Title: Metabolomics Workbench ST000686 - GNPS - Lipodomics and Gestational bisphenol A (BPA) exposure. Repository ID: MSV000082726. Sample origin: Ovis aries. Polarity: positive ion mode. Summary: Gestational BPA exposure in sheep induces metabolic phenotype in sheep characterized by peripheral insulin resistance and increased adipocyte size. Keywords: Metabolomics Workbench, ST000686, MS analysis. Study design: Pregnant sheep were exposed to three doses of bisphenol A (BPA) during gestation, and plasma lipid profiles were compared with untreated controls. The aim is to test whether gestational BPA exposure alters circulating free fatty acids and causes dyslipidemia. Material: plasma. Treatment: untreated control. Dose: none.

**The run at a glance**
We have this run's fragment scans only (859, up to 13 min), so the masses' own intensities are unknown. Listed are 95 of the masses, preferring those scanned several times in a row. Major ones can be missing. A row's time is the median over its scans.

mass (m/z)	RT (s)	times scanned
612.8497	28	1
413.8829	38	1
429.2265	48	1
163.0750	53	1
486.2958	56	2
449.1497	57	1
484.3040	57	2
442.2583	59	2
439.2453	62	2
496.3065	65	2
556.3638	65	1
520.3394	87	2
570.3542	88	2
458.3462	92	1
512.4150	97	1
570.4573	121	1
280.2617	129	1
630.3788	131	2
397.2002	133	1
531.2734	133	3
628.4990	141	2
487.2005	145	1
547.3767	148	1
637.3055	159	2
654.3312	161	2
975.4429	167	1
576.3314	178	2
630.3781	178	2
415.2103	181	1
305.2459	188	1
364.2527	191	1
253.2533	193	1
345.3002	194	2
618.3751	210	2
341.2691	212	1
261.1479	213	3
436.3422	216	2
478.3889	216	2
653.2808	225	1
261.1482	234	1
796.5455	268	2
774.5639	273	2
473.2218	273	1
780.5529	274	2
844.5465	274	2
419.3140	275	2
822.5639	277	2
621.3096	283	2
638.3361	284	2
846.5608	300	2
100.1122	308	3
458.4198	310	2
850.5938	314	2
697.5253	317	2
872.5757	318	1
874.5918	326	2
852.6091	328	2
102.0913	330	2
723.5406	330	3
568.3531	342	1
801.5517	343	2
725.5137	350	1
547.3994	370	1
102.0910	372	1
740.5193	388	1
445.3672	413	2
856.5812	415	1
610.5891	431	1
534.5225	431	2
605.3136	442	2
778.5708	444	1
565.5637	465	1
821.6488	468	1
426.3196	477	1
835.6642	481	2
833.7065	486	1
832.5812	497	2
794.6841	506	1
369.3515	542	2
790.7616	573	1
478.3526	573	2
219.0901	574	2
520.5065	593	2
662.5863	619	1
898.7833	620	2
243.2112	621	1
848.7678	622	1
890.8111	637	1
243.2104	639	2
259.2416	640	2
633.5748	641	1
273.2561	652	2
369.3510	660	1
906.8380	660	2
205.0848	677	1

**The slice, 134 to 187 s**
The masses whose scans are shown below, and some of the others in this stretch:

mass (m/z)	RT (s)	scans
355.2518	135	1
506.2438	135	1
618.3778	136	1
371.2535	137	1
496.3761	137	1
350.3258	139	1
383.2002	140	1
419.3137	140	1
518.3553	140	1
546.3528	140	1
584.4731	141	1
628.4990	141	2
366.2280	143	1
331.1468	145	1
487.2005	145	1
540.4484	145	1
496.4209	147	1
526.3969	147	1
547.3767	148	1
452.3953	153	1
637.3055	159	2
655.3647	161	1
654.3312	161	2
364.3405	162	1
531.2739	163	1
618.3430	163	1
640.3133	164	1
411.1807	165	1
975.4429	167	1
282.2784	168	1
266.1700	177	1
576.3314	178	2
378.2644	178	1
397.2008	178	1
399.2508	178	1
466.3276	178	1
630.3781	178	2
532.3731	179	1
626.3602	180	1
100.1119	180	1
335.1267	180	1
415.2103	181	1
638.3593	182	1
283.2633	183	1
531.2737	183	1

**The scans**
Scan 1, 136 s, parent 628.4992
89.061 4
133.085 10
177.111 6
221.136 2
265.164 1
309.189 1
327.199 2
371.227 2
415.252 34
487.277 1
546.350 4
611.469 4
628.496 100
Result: Likely formula C32H66O10 ([M+NH4]+, ion C32H70NO10+). Estimated probability 0.85. Class: Organooxygen compounds.
Peak formulas, by exact mass:
89.061: C4H9O2+
133.085: C6H13O3+
177.111: C8H17O4+
221.136: C10H21O5+
327.199: C14H31O8+
371.227: C16H35O9+
415.252: C18H39O10+
611.469: C32H67O10+ (loss of NH3)
628.496: C32H70NO10+ precursor
Possible structures for C32H66O10 [M+NH4]+ (probability):
44% CCCCCCCCCCCCCCOCCOCCOCCOCCOCCOCCOCCOCCOCCO
3% CCCCCCCCCCCCC(C)OCCOCCOCCOCCOCCOCCOCCOCCOCCO (in silico)
53% none of these

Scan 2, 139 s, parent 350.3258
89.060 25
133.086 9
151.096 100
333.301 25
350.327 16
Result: [M+NH4]+ of C19H40O4; a weak lead is 2-[2-(2-tridecoxyethoxy)ethoxy]ethanol, CCCCCCCCCCCCCOCCOCCOCCO or something close to it. Estimated probability 0.51. Class: Organooxygen compounds.
Peak formulas, by exact mass:
151.096: C6H15O4+ (loss of C13H29N)
333.301: C19H41O4+ (loss of NH3)
350.327: C19H44NO4+ precursor

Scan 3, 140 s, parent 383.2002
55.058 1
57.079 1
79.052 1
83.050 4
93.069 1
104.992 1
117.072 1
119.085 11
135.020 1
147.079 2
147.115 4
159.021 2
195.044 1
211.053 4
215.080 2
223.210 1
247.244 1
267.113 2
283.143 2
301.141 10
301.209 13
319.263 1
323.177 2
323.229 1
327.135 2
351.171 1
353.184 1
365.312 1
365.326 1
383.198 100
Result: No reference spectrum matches. No formula scored well. Precursor loses C2H4O2 to 323.177. Small ions: 83.050 C5H7O+.

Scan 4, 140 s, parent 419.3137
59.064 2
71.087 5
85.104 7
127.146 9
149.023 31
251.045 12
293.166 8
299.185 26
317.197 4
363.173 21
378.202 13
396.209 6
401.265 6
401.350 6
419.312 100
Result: Likely formula C26H42O4 ([M+H]+, ion C26H43O4+).

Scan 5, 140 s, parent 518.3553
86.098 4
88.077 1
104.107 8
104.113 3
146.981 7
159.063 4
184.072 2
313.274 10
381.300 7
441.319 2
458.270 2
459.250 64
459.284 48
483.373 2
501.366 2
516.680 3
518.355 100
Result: Ion formula probably C25H54NNaO6P+. Estimated probability 0.81. Class: Glycerophospholipids.
Peak formulas, by exact mass:
104.107: C5H14NO+
146.981: C2H5NaO4P+
313.274: C19H37O3+
459.284: C22H45NaO6P+ (loss of C3H9N)
518.355: C25H54NNaO6P+ precursor

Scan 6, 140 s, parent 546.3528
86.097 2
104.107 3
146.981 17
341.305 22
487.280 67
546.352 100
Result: Likely the lipid LPC 18:0 (C26H54NO7P, [M+Na]+). Estimated probability 0.74.
Peak formulas, by exact mass:
104.107: C5H14NO+
146.981: C2H5NaO4P+
341.305: C21H41O3+
487.280: C23H45NaO7P+ (loss of C3H9N)
546.352: C26H54NNaO7P+ precursor

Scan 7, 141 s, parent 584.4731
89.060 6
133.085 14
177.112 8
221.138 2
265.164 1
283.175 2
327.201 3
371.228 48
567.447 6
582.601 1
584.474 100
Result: Likely formula C30H62O9 ([M+NH4]+, ion C30H66NO9+). Estimated probability 0.81.
Peak formulas, by exact mass:
89.060: C4H9O2+
133.085: C6H13O3+
177.112: C8H17O4+
221.138: C10H21O5+
327.201: C14H31O8+
371.228: C16H35O9+
567.447: C30H63O9+ (loss of NH3)
584.474: C30H66NO9+ precursor
Possible structures for C30H62O9 [M+NH4]+ (probability):
43% CCCCCCCCCCCCCCOCCOCCOCCOCCOCCOCCOCCOCCO
5% CCCCCCCCCCCCC(C)OCCOCCOCCOCCOCCOCCOCCOCCO (in silico)
52% none of these

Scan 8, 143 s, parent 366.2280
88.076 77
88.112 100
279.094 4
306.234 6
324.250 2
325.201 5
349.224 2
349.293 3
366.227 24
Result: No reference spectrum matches. Candidate ion formulas, none certain: C20H32NO5+ 0.38. Small ions: 88.112 C5H14N+, 88.076 C4H10NO+.

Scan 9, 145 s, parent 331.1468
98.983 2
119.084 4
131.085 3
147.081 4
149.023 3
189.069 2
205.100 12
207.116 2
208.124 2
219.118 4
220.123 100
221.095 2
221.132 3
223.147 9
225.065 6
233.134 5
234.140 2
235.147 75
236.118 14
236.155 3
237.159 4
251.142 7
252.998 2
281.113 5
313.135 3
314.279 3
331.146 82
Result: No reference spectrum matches. Candidate ion formulas, none certain: C18H23N2O2S+ 0.68. Top candidate: [M+H]+ of C18H22N2O2S. Under C18H23N2O2S+: assigned ions: 251.142 C18H19O+, 235.147 C18H19+, 225.065 C13H9N2O2+, 223.147 C17H19+.

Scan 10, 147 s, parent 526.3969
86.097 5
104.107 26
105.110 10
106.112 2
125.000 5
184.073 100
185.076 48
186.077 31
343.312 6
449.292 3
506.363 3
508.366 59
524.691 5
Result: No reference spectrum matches. No formula scored well. Small ions: 104.107 C5H14NO+, 86.097 C5H12N+.

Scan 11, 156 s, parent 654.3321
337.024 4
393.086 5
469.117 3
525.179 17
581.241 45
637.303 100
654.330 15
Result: [M+NH4]+ of C33H50O8P2; best candidate, uncertain: CC(C)(C)c1ccc(OP2(=O)OCC3(CO2)COP(=O)(Oc2ccc(C(C)(C)C)cc2C(C)(C)C)OC3)c(C(C)(C)C)c1. Estimated probability 0.63.
Peak formulas, by exact mass:
393.086: C15H23O8P2+
525.179: C25H35O8P2+ (loss of C8H19N)
581.241: C29H43O8P2+ (loss of C4H11N)
637.303: C33H51O8P2+ (loss of NH3)
654.330: C33H54NO8P2+ precursor
Possible structures for C33H50O8P2 [M+NH4]+ (probability):
63% CC(C)(C)c1ccc(OP2(=O)OCC3(CO2)COP(=O)(Oc2ccc(C(C)(C)C)cc2C(C)(C)C)OC3)c(C(C)(C)C)c1
37% none of these

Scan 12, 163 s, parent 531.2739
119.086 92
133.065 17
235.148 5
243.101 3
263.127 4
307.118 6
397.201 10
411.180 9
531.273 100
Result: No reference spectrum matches. Candidate ion formulas, none certain: C33H39O6+ 0.19. Small ions: 119.086 C9H11+.

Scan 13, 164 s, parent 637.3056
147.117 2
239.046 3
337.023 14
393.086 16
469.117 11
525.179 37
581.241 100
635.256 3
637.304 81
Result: Comes out with scan 11, and the two masses fit one molecule, C33H50O8P2, as [M+NH4]+ there and [M+H]+ here. The ion is then C33H51O8P2+.
Peak formulas, by exact mass:
393.086: C15H23O8P2+
469.117: C21H27O8P2+ (loss of C12H24)
525.179: C25H35O8P2+ (loss of C8H16)
581.241: C29H43O8P2+ (loss of C4H8)
637.304: C33H51O8P2+ precursor

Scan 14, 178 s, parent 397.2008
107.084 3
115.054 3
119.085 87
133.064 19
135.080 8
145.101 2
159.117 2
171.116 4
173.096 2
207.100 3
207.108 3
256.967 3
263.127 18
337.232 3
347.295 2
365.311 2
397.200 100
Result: Ion formula C24H29O5+; adduct and structure open. Estimated probability 0.94.
Peak formulas, by exact mass:
119.085: C9H11+
133.064: C9H9O+
135.080: C9H11O+
171.116: C13H15+
263.127: C15H19O4+ (loss of C9H10O)
397.200: C24H29O5+ precursor
Possible structures for C24H30O6 [M+H-H2O]+ (probability):
21% Dimethyldibenzylidene sorbitol, Cc1ccc(C2OC3COC(c4ccc(C)c(C)c4)OC3C(C(O)CO)O2)cc1C
4% Cc1ccc(C)c(C2OC3COC(c4cc(C)ccc4C)OC3C(C(O)CO)O2)c1
75% none of these

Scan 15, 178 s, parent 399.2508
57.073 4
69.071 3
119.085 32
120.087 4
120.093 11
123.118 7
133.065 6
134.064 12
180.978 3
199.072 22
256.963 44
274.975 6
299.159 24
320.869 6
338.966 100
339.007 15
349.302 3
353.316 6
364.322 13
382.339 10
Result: Ion formula probably C18H40O7P+.

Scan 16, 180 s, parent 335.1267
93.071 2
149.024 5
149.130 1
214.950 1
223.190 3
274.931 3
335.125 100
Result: Ion formula probably C19H20NaO4+. Another ion of the same compound would help confirm this.

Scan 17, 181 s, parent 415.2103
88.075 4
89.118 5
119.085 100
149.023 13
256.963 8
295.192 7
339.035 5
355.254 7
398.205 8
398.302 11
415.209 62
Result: Ion formula probably C24H31O6+. Estimated probability 0.62.
Peak formulas, by exact mass:
119.085: C9H11+
149.023: C8H5O3+
295.192: C17H27O4+ (loss of C7H4O2)
415.209: C24H31O6+ precursor
Possible structures (probability):
46% Schizandrin, COc1cc2c(c(OC)c1OC)-c1c(cc(OC)c(OC)c1OC)CC(C)(O)C(C)C2 as [M+H-H2O]+
3% Dimethyldibenzylidene sorbitol, Cc1ccc(C2OC3COC(c4ccc(C)c(C)c4)OC3C(C(O)CO)O2)cc1C as [M+H]+
51% none of these

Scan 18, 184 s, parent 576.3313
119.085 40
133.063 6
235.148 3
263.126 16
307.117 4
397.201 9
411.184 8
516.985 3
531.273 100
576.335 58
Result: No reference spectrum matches. No formula scored well. Precursor loses C2H7N to 531.273. Small ions: 119.085 C9H11+.

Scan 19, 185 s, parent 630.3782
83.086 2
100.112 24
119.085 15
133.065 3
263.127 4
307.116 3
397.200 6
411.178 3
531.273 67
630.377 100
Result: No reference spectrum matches. Candidate ion formulas, none certain: C39H52NO6+ 0.11; C32H57NO9P+ 0.08. Small ions: 100.112 C6H14N+.

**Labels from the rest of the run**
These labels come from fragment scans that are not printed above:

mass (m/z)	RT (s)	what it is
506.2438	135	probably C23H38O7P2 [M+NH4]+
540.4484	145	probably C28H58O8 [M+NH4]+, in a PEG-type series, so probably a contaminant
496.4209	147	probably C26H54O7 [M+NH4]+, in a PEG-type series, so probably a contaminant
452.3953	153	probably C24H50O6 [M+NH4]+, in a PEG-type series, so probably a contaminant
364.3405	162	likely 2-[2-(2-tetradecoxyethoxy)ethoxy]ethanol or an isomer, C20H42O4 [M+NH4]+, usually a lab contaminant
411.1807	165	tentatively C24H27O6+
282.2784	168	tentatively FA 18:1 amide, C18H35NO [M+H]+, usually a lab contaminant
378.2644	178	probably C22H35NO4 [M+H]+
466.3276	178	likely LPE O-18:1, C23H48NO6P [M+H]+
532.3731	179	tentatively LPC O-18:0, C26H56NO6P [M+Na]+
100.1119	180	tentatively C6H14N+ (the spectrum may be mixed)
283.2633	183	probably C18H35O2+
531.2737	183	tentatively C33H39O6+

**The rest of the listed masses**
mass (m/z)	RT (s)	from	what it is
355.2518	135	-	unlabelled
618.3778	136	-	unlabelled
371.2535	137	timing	probably [M+K]+ of the molecule that gives 350.3258 (tentatively 2-[2-(2-tridecoxyethoxy)ethoxy]ethanol or an isomer), usually a lab contaminant
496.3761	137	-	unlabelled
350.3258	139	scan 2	tentatively 2-[2-(2-tridecoxyethoxy)ethoxy]ethanol or an isomer, C19H40O4 [M+NH4]+, usually a lab contaminant
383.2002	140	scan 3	unlabelled
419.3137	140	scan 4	probably C26H42O4 [M+H]+
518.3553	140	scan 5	tentatively C25H54NNaO6P+
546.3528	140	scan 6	likely LPC 18:0, C26H54NO7P [M+Na]+
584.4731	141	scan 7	probably C30H62O9 [M+NH4]+, in a PEG-type series, so probably a contaminant
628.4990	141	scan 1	probably C32H66O10 [M+NH4]+, in a PEG-type series, so probably a contaminant
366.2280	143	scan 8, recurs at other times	unlabelled (perhaps background, or a peak's tail)
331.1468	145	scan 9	unlabelled
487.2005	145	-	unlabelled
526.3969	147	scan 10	unlabelled
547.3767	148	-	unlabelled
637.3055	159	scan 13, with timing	probably [M+H]+ of the molecule that gives 654.3312 (C33H50O8P2), usually a lab contaminant
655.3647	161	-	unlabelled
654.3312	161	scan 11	tentatively CC(C)(C)c1ccc(OP2(=O)OCC3(CO2)COP(=O)(Oc2ccc(C(C)(C)C)cc2C(C)(C)C)OC3)c(C(C)(C)C)c1, C33H50O8P2 [M+NH4]+, usually a lab contaminant
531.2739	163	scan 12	unlabelled
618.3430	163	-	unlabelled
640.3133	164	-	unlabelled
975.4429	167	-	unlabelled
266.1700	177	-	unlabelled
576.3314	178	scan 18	unlabelled
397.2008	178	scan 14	C24H29O5+
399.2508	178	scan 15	tentatively C18H40O7P+
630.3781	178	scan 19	unlabelled
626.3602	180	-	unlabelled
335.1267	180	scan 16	tentatively C19H20NaO4+
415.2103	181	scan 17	tentatively C24H31O6+
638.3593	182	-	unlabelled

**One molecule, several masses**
- At 139 s, 2 masses probably come from one molecule, tentatively 2-[2-(2-tridecoxyethoxy)ethoxy]ethanol or an isomer (C19H40O4), usually a lab contaminant: 350.3258 [M+NH4]+ and 371.2535 [M+K]+.
- At 161 s, 2 masses probably come from one molecule, tentatively CC(C)(C)c1ccc(OP2(=O)OCC3(CO2)COP(=O)(Oc2ccc(C(C)(C)C)cc2C(C)(C)C)OC3)c(C(C)(C)C)c1 (C33H50O8P2), usually a lab contaminant: 654.3312 [M+NH4]+ and 637.3055 [M+H]+.